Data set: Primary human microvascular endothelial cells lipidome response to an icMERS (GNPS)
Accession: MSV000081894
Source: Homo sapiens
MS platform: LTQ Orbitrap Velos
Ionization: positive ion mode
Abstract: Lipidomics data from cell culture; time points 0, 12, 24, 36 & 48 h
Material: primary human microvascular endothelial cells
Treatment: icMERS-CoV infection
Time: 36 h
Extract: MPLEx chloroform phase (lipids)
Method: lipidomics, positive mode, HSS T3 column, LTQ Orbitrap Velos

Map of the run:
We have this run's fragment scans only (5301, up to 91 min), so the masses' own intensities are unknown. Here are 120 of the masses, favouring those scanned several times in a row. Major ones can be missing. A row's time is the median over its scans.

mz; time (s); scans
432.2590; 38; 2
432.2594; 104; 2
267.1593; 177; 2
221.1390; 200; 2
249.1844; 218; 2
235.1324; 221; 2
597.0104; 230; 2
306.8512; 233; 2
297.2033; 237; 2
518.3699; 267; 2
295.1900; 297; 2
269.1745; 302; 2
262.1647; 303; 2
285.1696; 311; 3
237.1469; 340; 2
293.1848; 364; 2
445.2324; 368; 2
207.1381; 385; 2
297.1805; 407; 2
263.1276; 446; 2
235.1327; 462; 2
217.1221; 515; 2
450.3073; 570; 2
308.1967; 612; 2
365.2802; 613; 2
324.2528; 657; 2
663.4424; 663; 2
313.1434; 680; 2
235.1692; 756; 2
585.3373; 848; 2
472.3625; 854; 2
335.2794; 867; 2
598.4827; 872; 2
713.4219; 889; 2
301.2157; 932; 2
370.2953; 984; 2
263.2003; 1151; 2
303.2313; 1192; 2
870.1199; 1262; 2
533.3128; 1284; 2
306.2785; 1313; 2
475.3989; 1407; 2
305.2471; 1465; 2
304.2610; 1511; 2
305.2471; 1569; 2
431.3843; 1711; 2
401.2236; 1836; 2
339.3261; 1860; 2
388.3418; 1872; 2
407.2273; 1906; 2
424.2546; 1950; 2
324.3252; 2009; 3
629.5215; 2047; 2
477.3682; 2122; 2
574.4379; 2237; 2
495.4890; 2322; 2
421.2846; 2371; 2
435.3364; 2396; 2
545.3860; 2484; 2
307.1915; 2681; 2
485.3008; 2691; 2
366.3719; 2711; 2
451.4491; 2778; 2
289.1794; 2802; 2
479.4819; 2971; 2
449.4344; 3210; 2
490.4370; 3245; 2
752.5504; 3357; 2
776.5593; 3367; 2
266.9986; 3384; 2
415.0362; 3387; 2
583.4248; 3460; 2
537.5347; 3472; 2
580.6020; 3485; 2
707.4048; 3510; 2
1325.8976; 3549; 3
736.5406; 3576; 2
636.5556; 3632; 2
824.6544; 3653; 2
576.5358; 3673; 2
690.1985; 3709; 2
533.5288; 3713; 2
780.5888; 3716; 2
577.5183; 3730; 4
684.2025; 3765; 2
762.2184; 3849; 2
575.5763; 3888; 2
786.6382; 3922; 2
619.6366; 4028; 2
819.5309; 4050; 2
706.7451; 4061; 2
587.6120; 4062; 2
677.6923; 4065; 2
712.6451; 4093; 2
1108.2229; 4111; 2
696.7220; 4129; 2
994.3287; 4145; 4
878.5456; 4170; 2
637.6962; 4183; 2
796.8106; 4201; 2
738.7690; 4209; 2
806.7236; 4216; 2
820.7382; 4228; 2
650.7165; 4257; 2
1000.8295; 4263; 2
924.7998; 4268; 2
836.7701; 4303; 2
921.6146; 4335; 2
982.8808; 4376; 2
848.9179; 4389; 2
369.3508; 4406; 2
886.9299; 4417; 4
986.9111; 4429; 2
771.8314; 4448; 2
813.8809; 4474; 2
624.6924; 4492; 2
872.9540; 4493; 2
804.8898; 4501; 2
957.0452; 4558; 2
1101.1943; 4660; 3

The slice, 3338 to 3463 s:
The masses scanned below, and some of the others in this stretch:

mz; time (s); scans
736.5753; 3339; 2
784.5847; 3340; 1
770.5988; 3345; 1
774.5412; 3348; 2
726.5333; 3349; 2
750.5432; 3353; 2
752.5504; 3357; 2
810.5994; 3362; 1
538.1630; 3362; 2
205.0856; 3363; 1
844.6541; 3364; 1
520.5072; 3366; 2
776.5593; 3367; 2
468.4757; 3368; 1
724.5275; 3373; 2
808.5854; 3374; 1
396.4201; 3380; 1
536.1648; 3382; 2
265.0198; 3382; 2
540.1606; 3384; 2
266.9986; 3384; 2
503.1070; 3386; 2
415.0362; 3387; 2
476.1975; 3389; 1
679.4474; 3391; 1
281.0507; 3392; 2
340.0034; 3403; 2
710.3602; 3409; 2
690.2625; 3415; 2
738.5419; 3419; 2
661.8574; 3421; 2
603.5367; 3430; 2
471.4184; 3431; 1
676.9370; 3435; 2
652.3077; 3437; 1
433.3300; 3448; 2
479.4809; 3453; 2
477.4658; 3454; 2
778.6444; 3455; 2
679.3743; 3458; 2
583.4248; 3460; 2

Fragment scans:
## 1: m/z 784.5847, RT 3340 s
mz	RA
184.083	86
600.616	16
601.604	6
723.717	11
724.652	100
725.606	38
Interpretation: Ion formula probably C44H83NO8P+. This scan alone may not settle the call. Much of the strong signal is not assigned to this ion.

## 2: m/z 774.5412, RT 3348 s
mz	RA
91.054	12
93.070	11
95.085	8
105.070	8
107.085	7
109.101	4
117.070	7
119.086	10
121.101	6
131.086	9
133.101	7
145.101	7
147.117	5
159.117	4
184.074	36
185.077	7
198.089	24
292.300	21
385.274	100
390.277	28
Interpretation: Composition C45H77NO7P+; not identified further. Likely class: Glycerophospholipids.
Peak formulas, by exact mass: 390.277 = C20H41NO4P+; 385.274 = C25H37O3+; 292.300 = C20H38N+; 198.089 = C6H17NO4P+; 184.074 = C5H15NO4P+; 159.117 = C12H15+; 147.117 = C11H15+; 145.101 = C11H13+; 133.101 = C10H13+; 131.086 = C10H11+; 121.101 = C9H13+; 119.086 = C9H11+; 117.070 = C9H9+; 109.101 = C8H13+; 107.085 = C8H11+; 105.070 = C8H9+; 95.085 = C7H11+; 93.070 = C7H9+; 91.054 = C7H7+

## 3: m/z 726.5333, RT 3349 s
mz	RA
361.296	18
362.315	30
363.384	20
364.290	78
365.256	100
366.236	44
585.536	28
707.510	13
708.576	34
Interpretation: Ion formula probably C41H75NO7P+. What was isolated is the M+2 isotope of that ion.

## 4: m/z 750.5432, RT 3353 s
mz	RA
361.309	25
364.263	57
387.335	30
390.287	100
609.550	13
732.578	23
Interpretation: Ion formula probably C43H77NO7P+. This scan alone may not settle the call.
Peak formulas, by exact mass: 609.550 = C41H71NO2+•; 364.263 = C25H34NO+; 361.309 = C24H41O2+

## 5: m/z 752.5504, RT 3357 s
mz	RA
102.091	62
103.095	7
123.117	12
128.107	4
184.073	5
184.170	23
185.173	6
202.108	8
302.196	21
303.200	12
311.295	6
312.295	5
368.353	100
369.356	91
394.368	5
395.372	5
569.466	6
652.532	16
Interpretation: By mass alone: 123.117 C9H15+, 102.091 C5H12NO+. No confident formula. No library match.

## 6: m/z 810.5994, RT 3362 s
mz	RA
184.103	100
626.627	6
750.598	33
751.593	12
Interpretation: Ion formula probably C46H85NO8P+. Much of the strong signal is not assigned to this ion.

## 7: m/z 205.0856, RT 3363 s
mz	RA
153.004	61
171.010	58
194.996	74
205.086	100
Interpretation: Ion formula probably C12H13O3+.

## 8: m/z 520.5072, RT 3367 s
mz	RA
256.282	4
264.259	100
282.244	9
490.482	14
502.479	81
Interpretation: Composition C34H66NO2+; not identified further. This scan alone may not settle the call. Much of the strong signal is not assigned to this ion.

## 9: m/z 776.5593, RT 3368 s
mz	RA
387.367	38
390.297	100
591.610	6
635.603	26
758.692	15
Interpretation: Ion formula probably C45H79NO7P+.

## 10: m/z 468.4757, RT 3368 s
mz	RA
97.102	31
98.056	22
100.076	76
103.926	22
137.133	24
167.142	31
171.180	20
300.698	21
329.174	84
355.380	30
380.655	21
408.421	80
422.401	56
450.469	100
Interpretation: Ion formula probably C30H62NO2+. This scan alone may not settle the call.
Peak formulas, by exact mass: 450.469 = C30H60NO+ (loss of H2O); 408.421 = C27H54NO+ (loss of C3H8O); 167.142 = C11H19O+; 137.133 = C10H17+; 100.076 = C5H10NO+; 97.102 = C7H13+

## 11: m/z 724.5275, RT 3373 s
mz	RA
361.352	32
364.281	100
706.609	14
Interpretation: Ion formula probably C41H75NO7P+. This scan alone may not settle the call.

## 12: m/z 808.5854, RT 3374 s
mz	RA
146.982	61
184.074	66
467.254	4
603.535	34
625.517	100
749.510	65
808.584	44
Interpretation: Ion formula probably C44H84NNaO8P+. Likely class: Glycerophospholipids.
Peak formulas, by exact mass: 808.584 = C44H84NNaO8P+ precursor; 749.510 = C41H75NaO8P+ (loss of C3H9N); 467.254 = C23H41NaO6P+; 146.982 = C2H5NaO4P+

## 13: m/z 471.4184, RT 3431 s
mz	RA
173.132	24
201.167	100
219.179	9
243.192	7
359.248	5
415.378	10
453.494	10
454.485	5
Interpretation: Ion formula probably C32H55O2+.

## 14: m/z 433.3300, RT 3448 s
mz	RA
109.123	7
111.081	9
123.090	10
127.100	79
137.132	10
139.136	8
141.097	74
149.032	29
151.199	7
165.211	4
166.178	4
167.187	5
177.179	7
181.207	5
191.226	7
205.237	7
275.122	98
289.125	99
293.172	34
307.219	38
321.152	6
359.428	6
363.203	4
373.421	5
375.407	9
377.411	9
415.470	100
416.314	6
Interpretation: Ion formula probably C27H45O4+. This scan alone may not settle the call. Much of the strong signal is not assigned to this ion.

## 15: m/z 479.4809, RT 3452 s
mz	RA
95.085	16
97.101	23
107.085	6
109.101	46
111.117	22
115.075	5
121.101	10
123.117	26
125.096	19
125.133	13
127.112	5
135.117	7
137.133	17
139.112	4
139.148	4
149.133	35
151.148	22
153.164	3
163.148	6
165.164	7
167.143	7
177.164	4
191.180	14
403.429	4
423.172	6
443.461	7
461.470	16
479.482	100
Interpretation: Level 4: C32H63O2+.
Peak formulas, by exact mass: 479.482 = C32H63O2+ precursor; 461.470 = C32H61O+ (loss of H2O); 443.461 = C32H59+ (loss of 2 H2O); 403.429 = C29H55+ (loss of C3H8O2); 191.180 = C14H23+; 177.164 = C13H21+; 167.143 = C11H19O+; 165.164 = C12H21+; 163.148 = C12H19+; 153.164 = C11H21+; 151.148 = C11H19+; 149.133 = C11H17+; 139.148 = C10H19+; 139.112 = C9H15O+; 137.133 = C10H17+; 135.117 = C10H15+; 127.112 = C8H15O+; 125.133 = C9H17+; 125.096 = C8H13O+; 123.117 = C9H15+; 121.101 = C9H13+; 115.075 = C6H11O2+; 111.117 = C8H15+; 109.101 = C8H13+; 107.085 = C8H11+; 97.101 = C7H13+; 95.085 = C7H11+

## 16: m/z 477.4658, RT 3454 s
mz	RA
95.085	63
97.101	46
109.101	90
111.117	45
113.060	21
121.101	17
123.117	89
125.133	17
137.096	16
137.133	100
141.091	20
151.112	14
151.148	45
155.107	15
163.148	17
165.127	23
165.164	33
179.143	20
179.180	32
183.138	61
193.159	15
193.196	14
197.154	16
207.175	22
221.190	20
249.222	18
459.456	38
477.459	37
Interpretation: Composition C32H61O2+; not identified further.
Peak formulas, by exact mass: 459.456 = C32H59O+ (loss of H2O); 249.222 = C17H29O+; 221.190 = C15H25O+; 207.175 = C14H23O+; 197.154 = C12H21O2+; 193.196 = C14H25+; 193.159 = C13H21O+; 183.138 = C11H19O2+; 179.180 = C13H23+; 179.143 = C12H19O+; 165.164 = C12H21+; 165.127 = C11H17O+; 163.148 = C12H19+; 155.107 = C9H15O2+; 151.148 = C11H19+; 151.112 = C10H15O+; 141.091 = C8H13O2+; 137.133 = C10H17+; 137.096 = C9H13O+; 125.133 = C9H17+; 123.117 = C9H15+; 121.101 = C9H13+; 113.060 = C6H9O2+; 111.117 = C8H15+; 109.101 = C8H13+; 97.101 = C7H13+; 95.085 = C7H11+

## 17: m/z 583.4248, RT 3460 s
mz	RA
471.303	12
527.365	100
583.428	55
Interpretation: Ion formula probably C37H60O3P+. This scan alone may not settle the call.
Candidates for C37H59O3P [M+H]+, with the chance of each: CCCCC(CC)COP1Oc2c(cc(C(C)(C)C)cc2C(C)(C)C)Cc2cc(C(C)(C)C)cc(C(C)(C)C)c2O1 (0.10); CCCCCCCCOP1Oc2c(cc(C(C)(C)C)cc2C(C)(C)C)Cc2cc(C(C)(C)C)cc(C(C)(C)C)c2O1 (0.06); not listed (0.84)
Peak formulas, by exact mass: 583.428 = C37H60O3P+ precursor; 527.365 = C33H52O3P+ (loss of C4H8); 471.303 = C29H44O3P+ (loss of C8H16)

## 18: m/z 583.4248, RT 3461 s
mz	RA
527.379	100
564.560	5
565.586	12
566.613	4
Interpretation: Ion formula probably C37H60O3P+. This scan alone may not settle the call.

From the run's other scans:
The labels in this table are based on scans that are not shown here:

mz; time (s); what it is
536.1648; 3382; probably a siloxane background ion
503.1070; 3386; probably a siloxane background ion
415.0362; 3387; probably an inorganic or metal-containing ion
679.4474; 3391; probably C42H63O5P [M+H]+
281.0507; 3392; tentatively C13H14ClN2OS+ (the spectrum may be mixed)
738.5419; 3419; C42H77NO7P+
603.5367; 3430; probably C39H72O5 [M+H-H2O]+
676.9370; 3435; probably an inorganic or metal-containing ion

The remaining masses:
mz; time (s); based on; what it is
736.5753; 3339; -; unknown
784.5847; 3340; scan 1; tentatively C44H83NO8P+ (the spectrum may be mixed)
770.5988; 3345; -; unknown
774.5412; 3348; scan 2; C45H77NO7P+
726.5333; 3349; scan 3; perhaps an isotope peak of C41H75NO7P+
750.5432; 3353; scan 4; tentatively C43H77NO7P+
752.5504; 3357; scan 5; unknown
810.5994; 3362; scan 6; tentatively C46H85NO8P+ (the spectrum may be mixed)
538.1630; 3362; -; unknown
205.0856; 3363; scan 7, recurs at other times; tentatively C12H13O3+ (perhaps background, or a peak's tail)
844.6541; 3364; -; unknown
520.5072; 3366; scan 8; probably C34H66NO2+ (the spectrum may be mixed)
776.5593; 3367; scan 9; tentatively C45H79NO7P+
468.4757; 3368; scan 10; tentatively C30H62NO2+
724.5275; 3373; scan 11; tentatively C41H75NO7P+
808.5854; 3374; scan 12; tentatively C44H84NNaO8P+
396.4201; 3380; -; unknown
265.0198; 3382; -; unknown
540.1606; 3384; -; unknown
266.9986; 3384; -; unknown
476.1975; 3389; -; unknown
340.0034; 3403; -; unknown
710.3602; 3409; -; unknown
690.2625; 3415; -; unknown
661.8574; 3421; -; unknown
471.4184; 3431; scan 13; tentatively C32H55O2+
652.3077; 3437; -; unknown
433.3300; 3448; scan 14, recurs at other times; tentatively C27H45O4+ (the spectrum may be mixed) (perhaps background, or a peak's tail)
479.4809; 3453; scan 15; C32H63O2+
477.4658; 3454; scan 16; C32H61O2+
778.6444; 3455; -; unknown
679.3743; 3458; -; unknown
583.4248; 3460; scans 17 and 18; tentatively C37H60O3P+